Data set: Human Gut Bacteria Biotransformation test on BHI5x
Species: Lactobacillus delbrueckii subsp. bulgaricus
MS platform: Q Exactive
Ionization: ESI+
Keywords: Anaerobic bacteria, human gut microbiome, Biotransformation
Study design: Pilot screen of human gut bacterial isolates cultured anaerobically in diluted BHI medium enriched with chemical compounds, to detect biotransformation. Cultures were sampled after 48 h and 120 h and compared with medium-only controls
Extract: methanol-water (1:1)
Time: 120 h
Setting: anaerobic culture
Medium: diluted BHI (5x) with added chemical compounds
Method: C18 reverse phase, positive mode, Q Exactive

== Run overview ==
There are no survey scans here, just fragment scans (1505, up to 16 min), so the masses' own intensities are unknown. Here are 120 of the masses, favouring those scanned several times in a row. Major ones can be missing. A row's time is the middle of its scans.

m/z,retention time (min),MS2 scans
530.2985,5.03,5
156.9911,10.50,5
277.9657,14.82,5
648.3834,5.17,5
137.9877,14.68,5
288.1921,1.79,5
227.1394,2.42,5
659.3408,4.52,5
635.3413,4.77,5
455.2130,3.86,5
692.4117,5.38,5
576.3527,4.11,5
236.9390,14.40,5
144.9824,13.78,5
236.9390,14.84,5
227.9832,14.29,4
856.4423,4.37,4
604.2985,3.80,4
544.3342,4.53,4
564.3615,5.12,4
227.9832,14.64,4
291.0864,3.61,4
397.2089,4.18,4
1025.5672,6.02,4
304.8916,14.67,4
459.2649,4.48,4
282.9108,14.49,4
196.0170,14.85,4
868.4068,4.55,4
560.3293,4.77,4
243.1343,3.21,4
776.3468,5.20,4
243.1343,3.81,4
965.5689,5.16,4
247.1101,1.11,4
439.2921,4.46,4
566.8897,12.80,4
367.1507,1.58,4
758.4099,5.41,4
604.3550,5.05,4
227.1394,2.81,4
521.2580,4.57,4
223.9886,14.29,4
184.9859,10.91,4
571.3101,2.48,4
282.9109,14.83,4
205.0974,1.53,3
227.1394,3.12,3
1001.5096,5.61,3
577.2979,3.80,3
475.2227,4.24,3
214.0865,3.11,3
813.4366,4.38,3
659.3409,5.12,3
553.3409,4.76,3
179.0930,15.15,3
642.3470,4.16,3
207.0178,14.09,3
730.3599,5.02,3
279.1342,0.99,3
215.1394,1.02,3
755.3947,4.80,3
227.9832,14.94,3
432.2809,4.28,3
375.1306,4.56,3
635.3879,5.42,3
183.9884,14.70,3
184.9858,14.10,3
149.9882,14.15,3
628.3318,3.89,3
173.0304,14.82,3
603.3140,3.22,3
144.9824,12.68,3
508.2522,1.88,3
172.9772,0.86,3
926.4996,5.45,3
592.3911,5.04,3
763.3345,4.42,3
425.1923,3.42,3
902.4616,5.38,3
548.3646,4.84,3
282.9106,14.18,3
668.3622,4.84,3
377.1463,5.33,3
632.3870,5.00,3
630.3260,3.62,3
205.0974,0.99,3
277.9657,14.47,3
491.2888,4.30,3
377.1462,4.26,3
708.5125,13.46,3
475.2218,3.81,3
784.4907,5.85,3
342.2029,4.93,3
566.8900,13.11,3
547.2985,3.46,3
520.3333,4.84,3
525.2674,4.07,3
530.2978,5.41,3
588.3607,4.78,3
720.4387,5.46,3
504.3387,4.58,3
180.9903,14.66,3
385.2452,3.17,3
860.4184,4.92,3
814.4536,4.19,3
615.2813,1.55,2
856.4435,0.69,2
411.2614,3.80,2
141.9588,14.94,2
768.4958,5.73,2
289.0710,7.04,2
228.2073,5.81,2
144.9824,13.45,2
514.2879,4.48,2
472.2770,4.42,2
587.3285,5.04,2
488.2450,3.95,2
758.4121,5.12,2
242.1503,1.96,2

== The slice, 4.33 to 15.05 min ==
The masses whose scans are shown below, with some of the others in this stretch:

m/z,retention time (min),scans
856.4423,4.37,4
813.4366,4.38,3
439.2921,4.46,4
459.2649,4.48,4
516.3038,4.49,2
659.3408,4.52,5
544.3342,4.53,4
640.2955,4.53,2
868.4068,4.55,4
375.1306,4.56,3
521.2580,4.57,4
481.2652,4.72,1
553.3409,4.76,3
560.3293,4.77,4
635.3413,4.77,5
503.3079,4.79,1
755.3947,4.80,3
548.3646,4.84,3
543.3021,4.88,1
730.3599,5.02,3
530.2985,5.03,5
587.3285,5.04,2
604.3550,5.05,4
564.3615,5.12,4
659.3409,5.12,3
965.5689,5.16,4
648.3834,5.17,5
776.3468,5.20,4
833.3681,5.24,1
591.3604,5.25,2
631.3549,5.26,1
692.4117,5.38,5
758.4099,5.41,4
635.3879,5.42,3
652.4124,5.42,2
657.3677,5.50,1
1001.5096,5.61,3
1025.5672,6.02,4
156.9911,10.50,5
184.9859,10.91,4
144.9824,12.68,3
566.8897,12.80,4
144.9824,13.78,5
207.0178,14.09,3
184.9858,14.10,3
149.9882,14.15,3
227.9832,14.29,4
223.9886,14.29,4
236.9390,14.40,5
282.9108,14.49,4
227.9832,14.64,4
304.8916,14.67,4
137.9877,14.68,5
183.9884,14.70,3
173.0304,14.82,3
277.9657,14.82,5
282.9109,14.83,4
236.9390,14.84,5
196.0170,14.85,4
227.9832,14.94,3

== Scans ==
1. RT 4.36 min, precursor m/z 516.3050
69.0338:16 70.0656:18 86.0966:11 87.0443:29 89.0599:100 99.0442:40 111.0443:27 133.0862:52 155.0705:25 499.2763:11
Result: Best ion formula, uncertain: C22H46NO12+. Estimated probability 0.69.
Ranked candidates for C22H42O12 [M+NH4]+:
OCCOCCOCCOCCOC1COC2C(OCCOCCOCCOCCO)COC12, p=0.28
O=C(CCCCC(=O)OCCOCCOCCOCCO)OCCOCCOCCOCCO, p=0.06
OCCOCCOCCOCCOCCOC1COC2C(OCCOCCOCCO)COC12 (in silico), p=0.03
not listed, p=0.63
Peak assignments:
69.0338 = C4H5O+
87.0443 = C4H7O2+
89.0599 = C4H9O2+
99.0442 = C5H7O2+
111.0443 = C6H7O2+
133.0862 = C6H13O3+
155.0705 = C8H11O3+
499.2763 = C22H43O12+

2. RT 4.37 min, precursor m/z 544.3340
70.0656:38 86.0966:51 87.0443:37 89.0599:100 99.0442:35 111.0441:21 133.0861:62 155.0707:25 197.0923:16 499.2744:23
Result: Best ion formula, uncertain: C24H50NO12+. A better scan would help confirm this. Estimated probability 0.70.
Peak assignments:
87.0443 = C4H7O2+
89.0599 = C4H9O2+
99.0442 = C5H7O2+
111.0441 = C6H7O2+
133.0861 = C6H13O3+
155.0707 = C8H11O3+
499.2744 = C22H43O12+

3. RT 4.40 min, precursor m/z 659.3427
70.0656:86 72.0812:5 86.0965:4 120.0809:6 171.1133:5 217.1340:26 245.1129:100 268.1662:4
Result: Tentatively CC(NC(=O)C(N)C(C)C)C(=O)N1CCCC1C(=O)NC(Cc1ccccc1)C(=O)N1CCCC1C(=O)NC(CCC(=O)O)C(=O)O or a related isomer (C32H46N6O9, [M+H]+). Estimated probability 0.65. Class: Carboxylic acids and derivatives.
Peak assignments:
70.0656 = C4H8N+
72.0812 = C4H10N+
86.0965 = C5H12N+
120.0809 = C8H10N+
171.1133 = C8H15N2O2+
217.1340 = C13H17N2O+
245.1129 = C10H17N2O5+
268.1662 = C13H22N3O3+

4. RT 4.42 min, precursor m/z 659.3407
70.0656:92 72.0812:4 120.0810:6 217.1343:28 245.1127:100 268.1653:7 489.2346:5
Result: Tentatively CC(NC(=O)C(N)C(C)C)C(=O)N1CCCC1C(=O)NC(Cc1ccccc1)C(=O)N1CCCC1C(=O)NC(CCC(=O)O)C(=O)O or a related isomer (C32H46N6O9, [M+H]+). Estimated probability 0.65. Class: Carboxylic acids and derivatives.
Peak assignments:
70.0656 = C4H8N+
72.0812 = C4H10N+
120.0810 = C8H10N+
217.1343 = C13H17N2O+
245.1127 = C10H17N2O5+
268.1653 = C13H22N3O3+
489.2346 = C24H33N4O7+

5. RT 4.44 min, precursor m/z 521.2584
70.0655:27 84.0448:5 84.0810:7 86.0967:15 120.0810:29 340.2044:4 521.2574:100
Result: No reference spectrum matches. Formula: undetermined. Small ions: 120.0810 C8H10N+, 86.0967 C5H12N+, 84.0810 C5H10N+, 84.0448 C4H6NO+, 70.0655 C4H8N+. Possible markers: 120.0810 (phenylalanine immonium), 86.0967 (leucine or isoleucine immonium), 84.0810 (lysine or pipecolate immonium).

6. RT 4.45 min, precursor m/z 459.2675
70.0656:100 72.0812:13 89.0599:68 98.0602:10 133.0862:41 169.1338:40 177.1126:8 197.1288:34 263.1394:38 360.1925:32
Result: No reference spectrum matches. Formula: undetermined. Small ions: 169.1338 C9H17N2O+, 133.0862 C6H13O3+, 98.0602 C5H8NO+, 89.0599 C4H9O2+, 72.0812 C4H10N+, 70.0656 C4H8N+. Possible markers: 133.0862 (polyethylene glycol unit), 89.0599 (polyethylene glycol unit), 70.0656 (proline immonium).

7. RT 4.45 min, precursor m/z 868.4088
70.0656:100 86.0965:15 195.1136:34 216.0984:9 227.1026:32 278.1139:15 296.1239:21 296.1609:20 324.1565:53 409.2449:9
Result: Likely formula C37H57N9O15 ([M+H]+, ion C37H58N9O15+). Estimated probability 0.86. Class: Polypeptides.
Peak assignments:
70.0656 = C4H8N+
86.0965 = C5H12N+
195.1136 = C10H15N2O2+
216.0984 = C8H14N3O4+
227.1026 = C10H15N2O4+
278.1139 = C13H16N3O4+
296.1239 = C13H18N3O5+
296.1609 = C14H22N3O4+

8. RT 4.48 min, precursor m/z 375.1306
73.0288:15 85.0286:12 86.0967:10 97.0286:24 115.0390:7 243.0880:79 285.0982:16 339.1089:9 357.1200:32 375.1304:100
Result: Likely formula C17H18N4O6 ([M+H]+, ion C17H19N4O6+). Estimated probability 0.99. Class: Pteridines and derivatives.
Peak assignments:
73.0288 = C3H5O2+
85.0286 = C4H5O2+
86.0967 = C5H12N+
97.0286 = C5H5O2+
115.0390 = C5H7O3+
243.0880 = C12H11N4O2+
285.0982 = C14H13N4O3+
339.1089 = C17H15N4O4+
357.1200 = C17H17N4O5+
375.1304 = precursor

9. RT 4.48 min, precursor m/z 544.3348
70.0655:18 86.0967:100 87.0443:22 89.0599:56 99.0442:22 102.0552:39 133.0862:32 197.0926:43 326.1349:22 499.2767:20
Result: Best ion formula, uncertain: C24H50NO12+. A better scan would help confirm this. Estimated probability 0.70.
Peak assignments:
87.0443 = C4H7O2+
89.0599 = C4H9O2+
99.0442 = C5H7O2+
133.0862 = C6H13O3+
499.2767 = C22H43O12+

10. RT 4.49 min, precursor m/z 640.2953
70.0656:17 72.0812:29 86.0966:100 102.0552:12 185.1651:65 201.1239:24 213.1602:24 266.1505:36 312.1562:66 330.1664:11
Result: Likely formula C25H46N5O12P ([M+H]+, ion C25H47N5O12P+). Estimated probability 0.73.
Peak assignments:
70.0656 = C4H8N+
72.0812 = C4H10N+
86.0966 = C5H12N+
102.0552 = C4H8NO2+
185.1651 = C10H21N2O+
201.1239 = C9H17N2O3+
213.1602 = C11H21N2O2+
266.1505 = C13H20N3O3+
330.1664 = C14H24N3O6+

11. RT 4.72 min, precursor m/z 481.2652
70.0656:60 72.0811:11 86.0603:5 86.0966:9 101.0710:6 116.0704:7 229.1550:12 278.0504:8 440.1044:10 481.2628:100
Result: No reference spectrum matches. Formula: undetermined. Small ions: 116.0704 C5H10NO2+, 101.0710 C4H9N2O+, 86.0966 C5H12N+, 86.0603 C4H8NO+, 72.0811 C4H10N+, 70.0656 C4H8N+. Possible markers: 70.0656 (proline immonium).

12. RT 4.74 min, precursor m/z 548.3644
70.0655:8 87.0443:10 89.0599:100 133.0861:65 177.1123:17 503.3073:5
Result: Likely formula C24H50O12 ([M+NH4]+, ion C24H54NO12+). Estimated probability 0.94. Class: Organooxygen compounds.
Ranked candidates for C24H50O12 [M+NH4]+:
CCOCCOCCOCCOCCOCCOCCOCCOCCOCCOCCOCCO (in silico), p=0.13
not listed, p=0.87
Peak assignments:
87.0443 = C4H7O2+
89.0599 = C4H9O2+
133.0861 = C6H13O3+
177.1123 = C8H17O4+
503.3073 = C22H47O12+

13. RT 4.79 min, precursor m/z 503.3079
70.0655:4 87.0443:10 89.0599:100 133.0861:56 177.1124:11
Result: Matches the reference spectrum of undecaethylene glycol. Formula C22H46O12, ion [M+H]+, structure OCCOCCOCCOCCOCCOCCOCCOCCOCCOCCOCCO. Compound class: Organooxygen compounds.
Peak assignments:
87.0443 = C4H7O2+
89.0599 = C4H9O2+ (piece *CCOCCO)
133.0861 = C6H13O3+ (piece *CCOCCOCCO)
177.1124 = C8H17O4+ (piece *CCOCCOCCOCCO)

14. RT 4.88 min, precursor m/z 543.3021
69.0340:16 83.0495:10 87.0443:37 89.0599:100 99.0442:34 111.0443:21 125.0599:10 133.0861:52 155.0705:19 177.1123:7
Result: Composition C24H47O13+; not identified further. Estimated probability 0.97.
Peak assignments:
69.0340 = C4H5O+
83.0495 = C5H7O+
87.0443 = C4H7O2+
89.0599 = C4H9O2+
99.0442 = C5H7O2+
111.0443 = C6H7O2+
125.0599 = C7H9O2+
133.0861 = C6H13O3+
155.0705 = C8H11O3+
177.1123 = C8H17O4+

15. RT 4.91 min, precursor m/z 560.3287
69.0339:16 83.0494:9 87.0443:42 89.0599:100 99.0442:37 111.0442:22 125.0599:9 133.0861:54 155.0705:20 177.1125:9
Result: Likely formula C24H46O13 ([M+NH4]+, ion C24H50NO13+). Estimated probability 0.98.
Peak assignments:
69.0339 = C4H5O+
83.0494 = C5H7O+
87.0443 = C4H7O2+
89.0599 = C4H9O2+
99.0442 = C5H7O2+
111.0442 = C6H7O2+
125.0599 = C7H9O2+
133.0861 = C6H13O3+
155.0705 = C8H11O3+
177.1125 = C8H17O4+

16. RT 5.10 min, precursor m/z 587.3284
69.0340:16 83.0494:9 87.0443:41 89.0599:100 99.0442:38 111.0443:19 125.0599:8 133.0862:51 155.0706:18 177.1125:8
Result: Composition C26H51O14+; not identified further. Estimated probability 0.97.
Peak assignments:
69.0340 = C4H5O+
83.0494 = C5H7O+
87.0443 = C4H7O2+
89.0599 = C4H9O2+
99.0442 = C5H7O2+
111.0443 = C6H7O2+
125.0599 = C7H9O2+
133.0862 = C6H13O3+
155.0706 = C8H11O3+
177.1125 = C8H17O4+

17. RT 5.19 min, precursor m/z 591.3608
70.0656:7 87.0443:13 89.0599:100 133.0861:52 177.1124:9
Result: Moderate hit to HO-PEG13-OH, OCCOCCOCCOCCOCCOCCOCCOCCOCCOCCOCCOCCOCCO; C26H54O14 as [M+H]+. The formula is firmer than the structure.
Peak assignments:
87.0443 = C4H7O2+
89.0599 = C4H9O2+
133.0861 = C6H13O3+
177.1124 = C8H17O4+

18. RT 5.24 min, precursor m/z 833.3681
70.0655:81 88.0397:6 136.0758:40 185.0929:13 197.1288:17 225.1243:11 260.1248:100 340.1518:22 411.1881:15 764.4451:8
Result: Likely formula C37H52N8O14 ([M+H]+, ion C37H53N8O14+). Estimated probability 0.95. Class: Polypeptides.
Ranked candidates for C37H52N8O14 [M+H]+:
CC(C)CC(NC(=O)C1CCC(=O)N1)C(=O)NC(CC(=O)O)C(=O)NC(C)C(=O)NC(Cc1ccc(O)cc1)C(=O)N1CCCC1C(=O)NC(CO)C(=O)NCC(=O)O (in silico), p=0.09
CCC(C)C(NC(=O)C1CCC(=O)N1)C(=O)NC(CC(=O)O)C(=O)NC(C)C(=O)NC(Cc1ccc(O)cc1)C(=O)N1CCCC1C(=O)NC(CO)C(=O)NCC(=O)O (in silico), p=0.03
not listed, p=0.88
Peak assignments:
70.0655 = C4H8N+
88.0397 = C3H6NO2+
136.0758 = C8H10NO+
185.0929 = C8H13N2O3+
197.1288 = C10H17N2O2+
225.1243 = C11H17N2O3+

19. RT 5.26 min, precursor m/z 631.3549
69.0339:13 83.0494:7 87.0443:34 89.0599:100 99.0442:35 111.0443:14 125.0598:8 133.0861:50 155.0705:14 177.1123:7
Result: Composition C28H55O15+; not identified further. Estimated probability 0.93.
Peak assignments:
69.0339 = C4H5O+
83.0494 = C5H7O+
87.0443 = C4H7O2+
89.0599 = C4H9O2+
99.0442 = C5H7O2+
111.0443 = C6H7O2+
125.0598 = C7H9O2+
133.0861 = C6H13O3+
155.0705 = C8H11O3+
177.1123 = C8H17O4+

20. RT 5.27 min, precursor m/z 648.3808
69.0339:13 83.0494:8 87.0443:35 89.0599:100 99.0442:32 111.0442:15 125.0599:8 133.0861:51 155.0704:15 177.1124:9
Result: Likely formula C28H54O15 ([M+NH4]+, ion C28H58NO15+). Estimated probability 0.96.
Ranked candidates for C28H54O15 [M+NH4]+:
OCCOCCOCCOCCOCCOCCOC1COC2C(OCCOCCOCCOCCOCCO)COC12 (in silico), p=0.14
not listed, p=0.86
Peak assignments:
69.0339 = C4H5O+
83.0494 = C5H7O+
87.0443 = C4H7O2+
89.0599 = C4H9O2+
99.0442 = C5H7O2+
111.0442 = C6H7O2+
125.0599 = C7H9O2+
133.0861 = C6H13O3+
155.0704 = C8H11O3+
177.1124 = C8H17O4+

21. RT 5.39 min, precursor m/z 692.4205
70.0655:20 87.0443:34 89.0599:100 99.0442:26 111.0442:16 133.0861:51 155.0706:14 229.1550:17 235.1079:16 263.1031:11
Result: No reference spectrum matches. Formula: undetermined. Small ions: 155.0706 C8H11O3+, 133.0861 C6H13O3+, 111.0442 C6H7O2+, 99.0442 C5H7O2+, 89.0599 C4H9O2+, 87.0443 C4H7O2+, 70.0655 C4H8N+. Possible markers: 133.0861 (polyethylene glycol unit), 89.0599 (polyethylene glycol unit), 70.0655 (proline immonium).

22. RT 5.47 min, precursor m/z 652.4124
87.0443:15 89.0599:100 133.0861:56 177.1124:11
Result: C28H58O15, [M+NH4]+: HO-PEG14-OH or an isomer (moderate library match). O(CCO)CCOCCOCCOCCOCCOCCOCCOCCOCCOCCOCCOCCOCCO.
Peak assignments:
87.0443 = C4H7O2+
89.0599 = C4H9O2+
133.0861 = C6H13O3+
177.1124 = C8H17O4+

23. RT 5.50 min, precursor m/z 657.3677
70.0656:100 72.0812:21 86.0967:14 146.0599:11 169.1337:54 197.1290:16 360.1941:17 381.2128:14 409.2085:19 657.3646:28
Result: Comes out with scan 22, and the two masses fit one molecule, C28H58O15, as [M+NH4]+ there and [M+Na]+ here. From this scan alone: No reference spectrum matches. Formula: undetermined. Small ions: 169.1337 C9H17N2O+, 86.0967 C5H12N+, 72.0812 C4H10N+, 70.0656 C4H8N+. Possible markers: 70.0656 (proline immonium).

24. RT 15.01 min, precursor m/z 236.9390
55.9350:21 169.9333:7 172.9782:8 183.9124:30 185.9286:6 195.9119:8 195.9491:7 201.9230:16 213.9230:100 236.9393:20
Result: Reads as inorganic or metal-containing ion. Estimated probability 0.80.

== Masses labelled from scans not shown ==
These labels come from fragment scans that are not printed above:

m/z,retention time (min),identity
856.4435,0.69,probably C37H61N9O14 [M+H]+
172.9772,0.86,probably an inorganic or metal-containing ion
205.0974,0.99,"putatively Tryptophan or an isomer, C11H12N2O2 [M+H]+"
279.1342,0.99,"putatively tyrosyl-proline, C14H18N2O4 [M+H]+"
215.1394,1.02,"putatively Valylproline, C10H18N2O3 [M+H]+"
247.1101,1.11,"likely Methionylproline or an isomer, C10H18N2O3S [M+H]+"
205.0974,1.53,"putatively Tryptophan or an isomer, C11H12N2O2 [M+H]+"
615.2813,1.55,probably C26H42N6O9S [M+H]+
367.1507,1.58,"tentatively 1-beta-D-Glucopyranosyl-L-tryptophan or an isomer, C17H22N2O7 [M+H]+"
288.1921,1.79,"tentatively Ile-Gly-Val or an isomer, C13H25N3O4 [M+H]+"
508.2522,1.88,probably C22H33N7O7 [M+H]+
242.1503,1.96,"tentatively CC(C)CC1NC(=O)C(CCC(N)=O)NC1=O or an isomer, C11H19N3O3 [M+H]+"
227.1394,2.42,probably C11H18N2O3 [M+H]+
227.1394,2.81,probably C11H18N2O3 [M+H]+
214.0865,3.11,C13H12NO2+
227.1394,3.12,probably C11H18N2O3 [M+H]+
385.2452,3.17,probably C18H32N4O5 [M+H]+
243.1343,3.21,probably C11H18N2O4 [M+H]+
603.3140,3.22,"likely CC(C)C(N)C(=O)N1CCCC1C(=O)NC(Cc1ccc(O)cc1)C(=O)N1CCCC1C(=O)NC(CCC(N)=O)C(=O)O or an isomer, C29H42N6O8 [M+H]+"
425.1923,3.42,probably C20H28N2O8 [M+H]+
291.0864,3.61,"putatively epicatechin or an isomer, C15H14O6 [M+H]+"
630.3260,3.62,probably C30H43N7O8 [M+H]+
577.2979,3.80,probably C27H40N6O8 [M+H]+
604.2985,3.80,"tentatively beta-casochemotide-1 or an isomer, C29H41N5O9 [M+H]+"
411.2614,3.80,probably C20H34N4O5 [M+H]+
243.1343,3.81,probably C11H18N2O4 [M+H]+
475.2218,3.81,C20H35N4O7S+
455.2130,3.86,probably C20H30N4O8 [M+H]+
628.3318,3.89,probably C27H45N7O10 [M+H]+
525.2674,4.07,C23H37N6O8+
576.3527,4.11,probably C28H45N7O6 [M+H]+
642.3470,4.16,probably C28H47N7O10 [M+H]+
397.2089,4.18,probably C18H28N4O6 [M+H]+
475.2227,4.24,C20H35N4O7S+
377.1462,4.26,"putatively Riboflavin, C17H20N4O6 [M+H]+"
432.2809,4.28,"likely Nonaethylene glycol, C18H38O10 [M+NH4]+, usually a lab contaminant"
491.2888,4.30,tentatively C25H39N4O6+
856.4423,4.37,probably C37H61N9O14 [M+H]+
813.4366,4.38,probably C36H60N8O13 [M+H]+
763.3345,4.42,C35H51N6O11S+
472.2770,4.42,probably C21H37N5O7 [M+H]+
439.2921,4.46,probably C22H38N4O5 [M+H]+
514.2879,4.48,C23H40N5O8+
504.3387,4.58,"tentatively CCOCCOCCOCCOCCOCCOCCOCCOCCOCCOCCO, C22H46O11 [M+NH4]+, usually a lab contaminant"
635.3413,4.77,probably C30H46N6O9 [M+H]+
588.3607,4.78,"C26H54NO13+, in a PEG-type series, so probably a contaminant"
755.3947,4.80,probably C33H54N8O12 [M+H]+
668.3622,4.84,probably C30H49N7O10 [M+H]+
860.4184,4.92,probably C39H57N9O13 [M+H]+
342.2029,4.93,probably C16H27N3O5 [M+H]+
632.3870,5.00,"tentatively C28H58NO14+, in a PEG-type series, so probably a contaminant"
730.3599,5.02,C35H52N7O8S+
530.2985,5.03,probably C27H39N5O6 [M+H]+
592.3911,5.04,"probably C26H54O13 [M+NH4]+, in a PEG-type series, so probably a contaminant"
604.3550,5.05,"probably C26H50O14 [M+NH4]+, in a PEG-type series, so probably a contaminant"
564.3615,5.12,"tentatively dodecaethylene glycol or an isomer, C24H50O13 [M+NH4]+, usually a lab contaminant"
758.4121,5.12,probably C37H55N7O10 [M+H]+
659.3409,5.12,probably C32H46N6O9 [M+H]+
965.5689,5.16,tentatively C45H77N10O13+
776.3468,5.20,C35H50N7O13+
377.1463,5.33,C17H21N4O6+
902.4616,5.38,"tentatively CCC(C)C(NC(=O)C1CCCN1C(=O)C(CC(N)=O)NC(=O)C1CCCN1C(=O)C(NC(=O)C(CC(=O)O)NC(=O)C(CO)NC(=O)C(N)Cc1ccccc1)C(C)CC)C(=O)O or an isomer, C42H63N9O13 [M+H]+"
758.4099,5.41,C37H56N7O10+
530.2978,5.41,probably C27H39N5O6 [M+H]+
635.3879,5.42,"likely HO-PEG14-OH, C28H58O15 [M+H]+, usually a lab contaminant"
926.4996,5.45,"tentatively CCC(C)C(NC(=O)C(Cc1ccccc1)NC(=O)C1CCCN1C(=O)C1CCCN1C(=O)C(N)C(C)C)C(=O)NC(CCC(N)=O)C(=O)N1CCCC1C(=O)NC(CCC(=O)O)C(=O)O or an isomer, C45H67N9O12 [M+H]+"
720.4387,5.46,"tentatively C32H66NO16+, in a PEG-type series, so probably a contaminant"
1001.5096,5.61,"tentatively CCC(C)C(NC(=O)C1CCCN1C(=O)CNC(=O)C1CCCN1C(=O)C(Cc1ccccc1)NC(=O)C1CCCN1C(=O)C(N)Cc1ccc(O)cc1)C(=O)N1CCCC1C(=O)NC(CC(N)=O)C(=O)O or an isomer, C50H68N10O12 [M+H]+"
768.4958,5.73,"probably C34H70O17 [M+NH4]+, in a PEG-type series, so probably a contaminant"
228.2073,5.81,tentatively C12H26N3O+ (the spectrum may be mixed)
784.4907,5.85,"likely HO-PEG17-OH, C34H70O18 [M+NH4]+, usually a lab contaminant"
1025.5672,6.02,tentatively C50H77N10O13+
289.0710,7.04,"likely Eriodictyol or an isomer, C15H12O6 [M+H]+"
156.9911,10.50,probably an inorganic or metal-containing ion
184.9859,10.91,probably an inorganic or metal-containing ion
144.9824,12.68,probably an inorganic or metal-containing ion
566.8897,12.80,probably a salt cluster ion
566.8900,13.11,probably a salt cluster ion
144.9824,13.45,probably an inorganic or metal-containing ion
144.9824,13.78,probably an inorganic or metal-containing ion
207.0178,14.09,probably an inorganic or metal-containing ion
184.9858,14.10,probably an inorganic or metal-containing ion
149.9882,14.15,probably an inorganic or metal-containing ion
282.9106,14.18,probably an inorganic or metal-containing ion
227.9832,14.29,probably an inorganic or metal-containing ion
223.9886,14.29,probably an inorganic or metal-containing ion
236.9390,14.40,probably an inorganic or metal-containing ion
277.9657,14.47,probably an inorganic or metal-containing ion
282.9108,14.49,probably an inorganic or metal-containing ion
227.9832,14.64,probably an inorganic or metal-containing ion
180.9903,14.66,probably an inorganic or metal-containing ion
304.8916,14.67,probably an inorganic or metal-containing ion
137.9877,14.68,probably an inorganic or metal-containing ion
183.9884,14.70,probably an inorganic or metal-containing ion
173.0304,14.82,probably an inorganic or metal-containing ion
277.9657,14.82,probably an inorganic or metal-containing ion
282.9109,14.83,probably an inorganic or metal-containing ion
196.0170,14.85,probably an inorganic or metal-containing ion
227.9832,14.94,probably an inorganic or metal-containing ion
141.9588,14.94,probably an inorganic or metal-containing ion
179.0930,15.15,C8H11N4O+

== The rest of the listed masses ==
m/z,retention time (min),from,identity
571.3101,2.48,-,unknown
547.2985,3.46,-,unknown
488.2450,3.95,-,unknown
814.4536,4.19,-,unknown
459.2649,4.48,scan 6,unknown
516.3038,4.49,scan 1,"tentatively C22H46NO12+, in a PEG-type series, so probably a contaminant"
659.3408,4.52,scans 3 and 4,"tentatively CC(NC(=O)C(N)C(C)C)C(=O)N1CCCC1C(=O)NC(Cc1ccccc1)C(=O)N1CCCC1C(=O)NC(CCC(=O)O)C(=O)O or an isomer, C32H46N6O9 [M+H]+"
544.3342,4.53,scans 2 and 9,"tentatively C24H50NO12+, in a PEG-type series, so probably a contaminant"
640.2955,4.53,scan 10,probably C25H46N5O12P [M+H]+
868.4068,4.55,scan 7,probably C37H57N9O15 [M+H]+
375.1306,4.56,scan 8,probably C17H18N4O6 [M+H]+
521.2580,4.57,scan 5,unknown
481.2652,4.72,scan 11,unknown
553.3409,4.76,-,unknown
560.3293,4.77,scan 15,"probably C24H46O13 [M+NH4]+, in a PEG-type series, so probably a contaminant"
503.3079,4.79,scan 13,"putatively undecaethylene glycol, C22H46O12 [M+H]+, usually a lab contaminant"
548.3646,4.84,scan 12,"probably C24H50O12 [M+NH4]+, in a PEG-type series, so probably a contaminant"
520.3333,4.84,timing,"probably [M+NH4]+ of the molecule that gives 503.3079 (putatively undecaethylene glycol), usually a lab contaminant"
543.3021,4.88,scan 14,C24H47O13+
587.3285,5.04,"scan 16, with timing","probably [M+H]+ of the molecule that gives 604.3550 (C26H50O14), in a PEG-type series, so probably a contaminant"
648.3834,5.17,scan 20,"probably C28H54O15 [M+NH4]+, in a PEG-type series, so probably a contaminant"
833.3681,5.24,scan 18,probably C37H52N8O14 [M+H]+
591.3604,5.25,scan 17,"tentatively HO-PEG13-OH or an isomer, C26H54O14 [M+H]+, usually a lab contaminant"
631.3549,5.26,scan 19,C28H55O15+
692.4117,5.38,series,"likely an ethoxylated polymer, in a series with steps of C2H4O"
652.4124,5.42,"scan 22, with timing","probably [M+NH4]+ of the molecule that gives 635.3879 (likely HO-PEG14-OH), usually a lab contaminant"
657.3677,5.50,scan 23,unknown
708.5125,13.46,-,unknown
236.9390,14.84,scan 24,probably an inorganic or metal-containing ion

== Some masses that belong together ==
- At 4.79 min, 2 masses probably come from one molecule, putatively undecaethylene glycol (C22H46O12), usually a lab contaminant: 503.3079 [M+H]+ and 520.3333 [M+NH4]+.
- At 5.05 min, 2 masses probably come from one molecule, C26H50O14, in a PEG-type series, so probably a contaminant: 604.3550 [M+NH4]+ and 587.3285 [M+H]+.
- At 5.42 min, 2 masses probably come from one molecule, likely HO-PEG14-OH (C28H58O15), usually a lab contaminant: 635.3879 [M+H]+ and 652.4124 [M+NH4]+.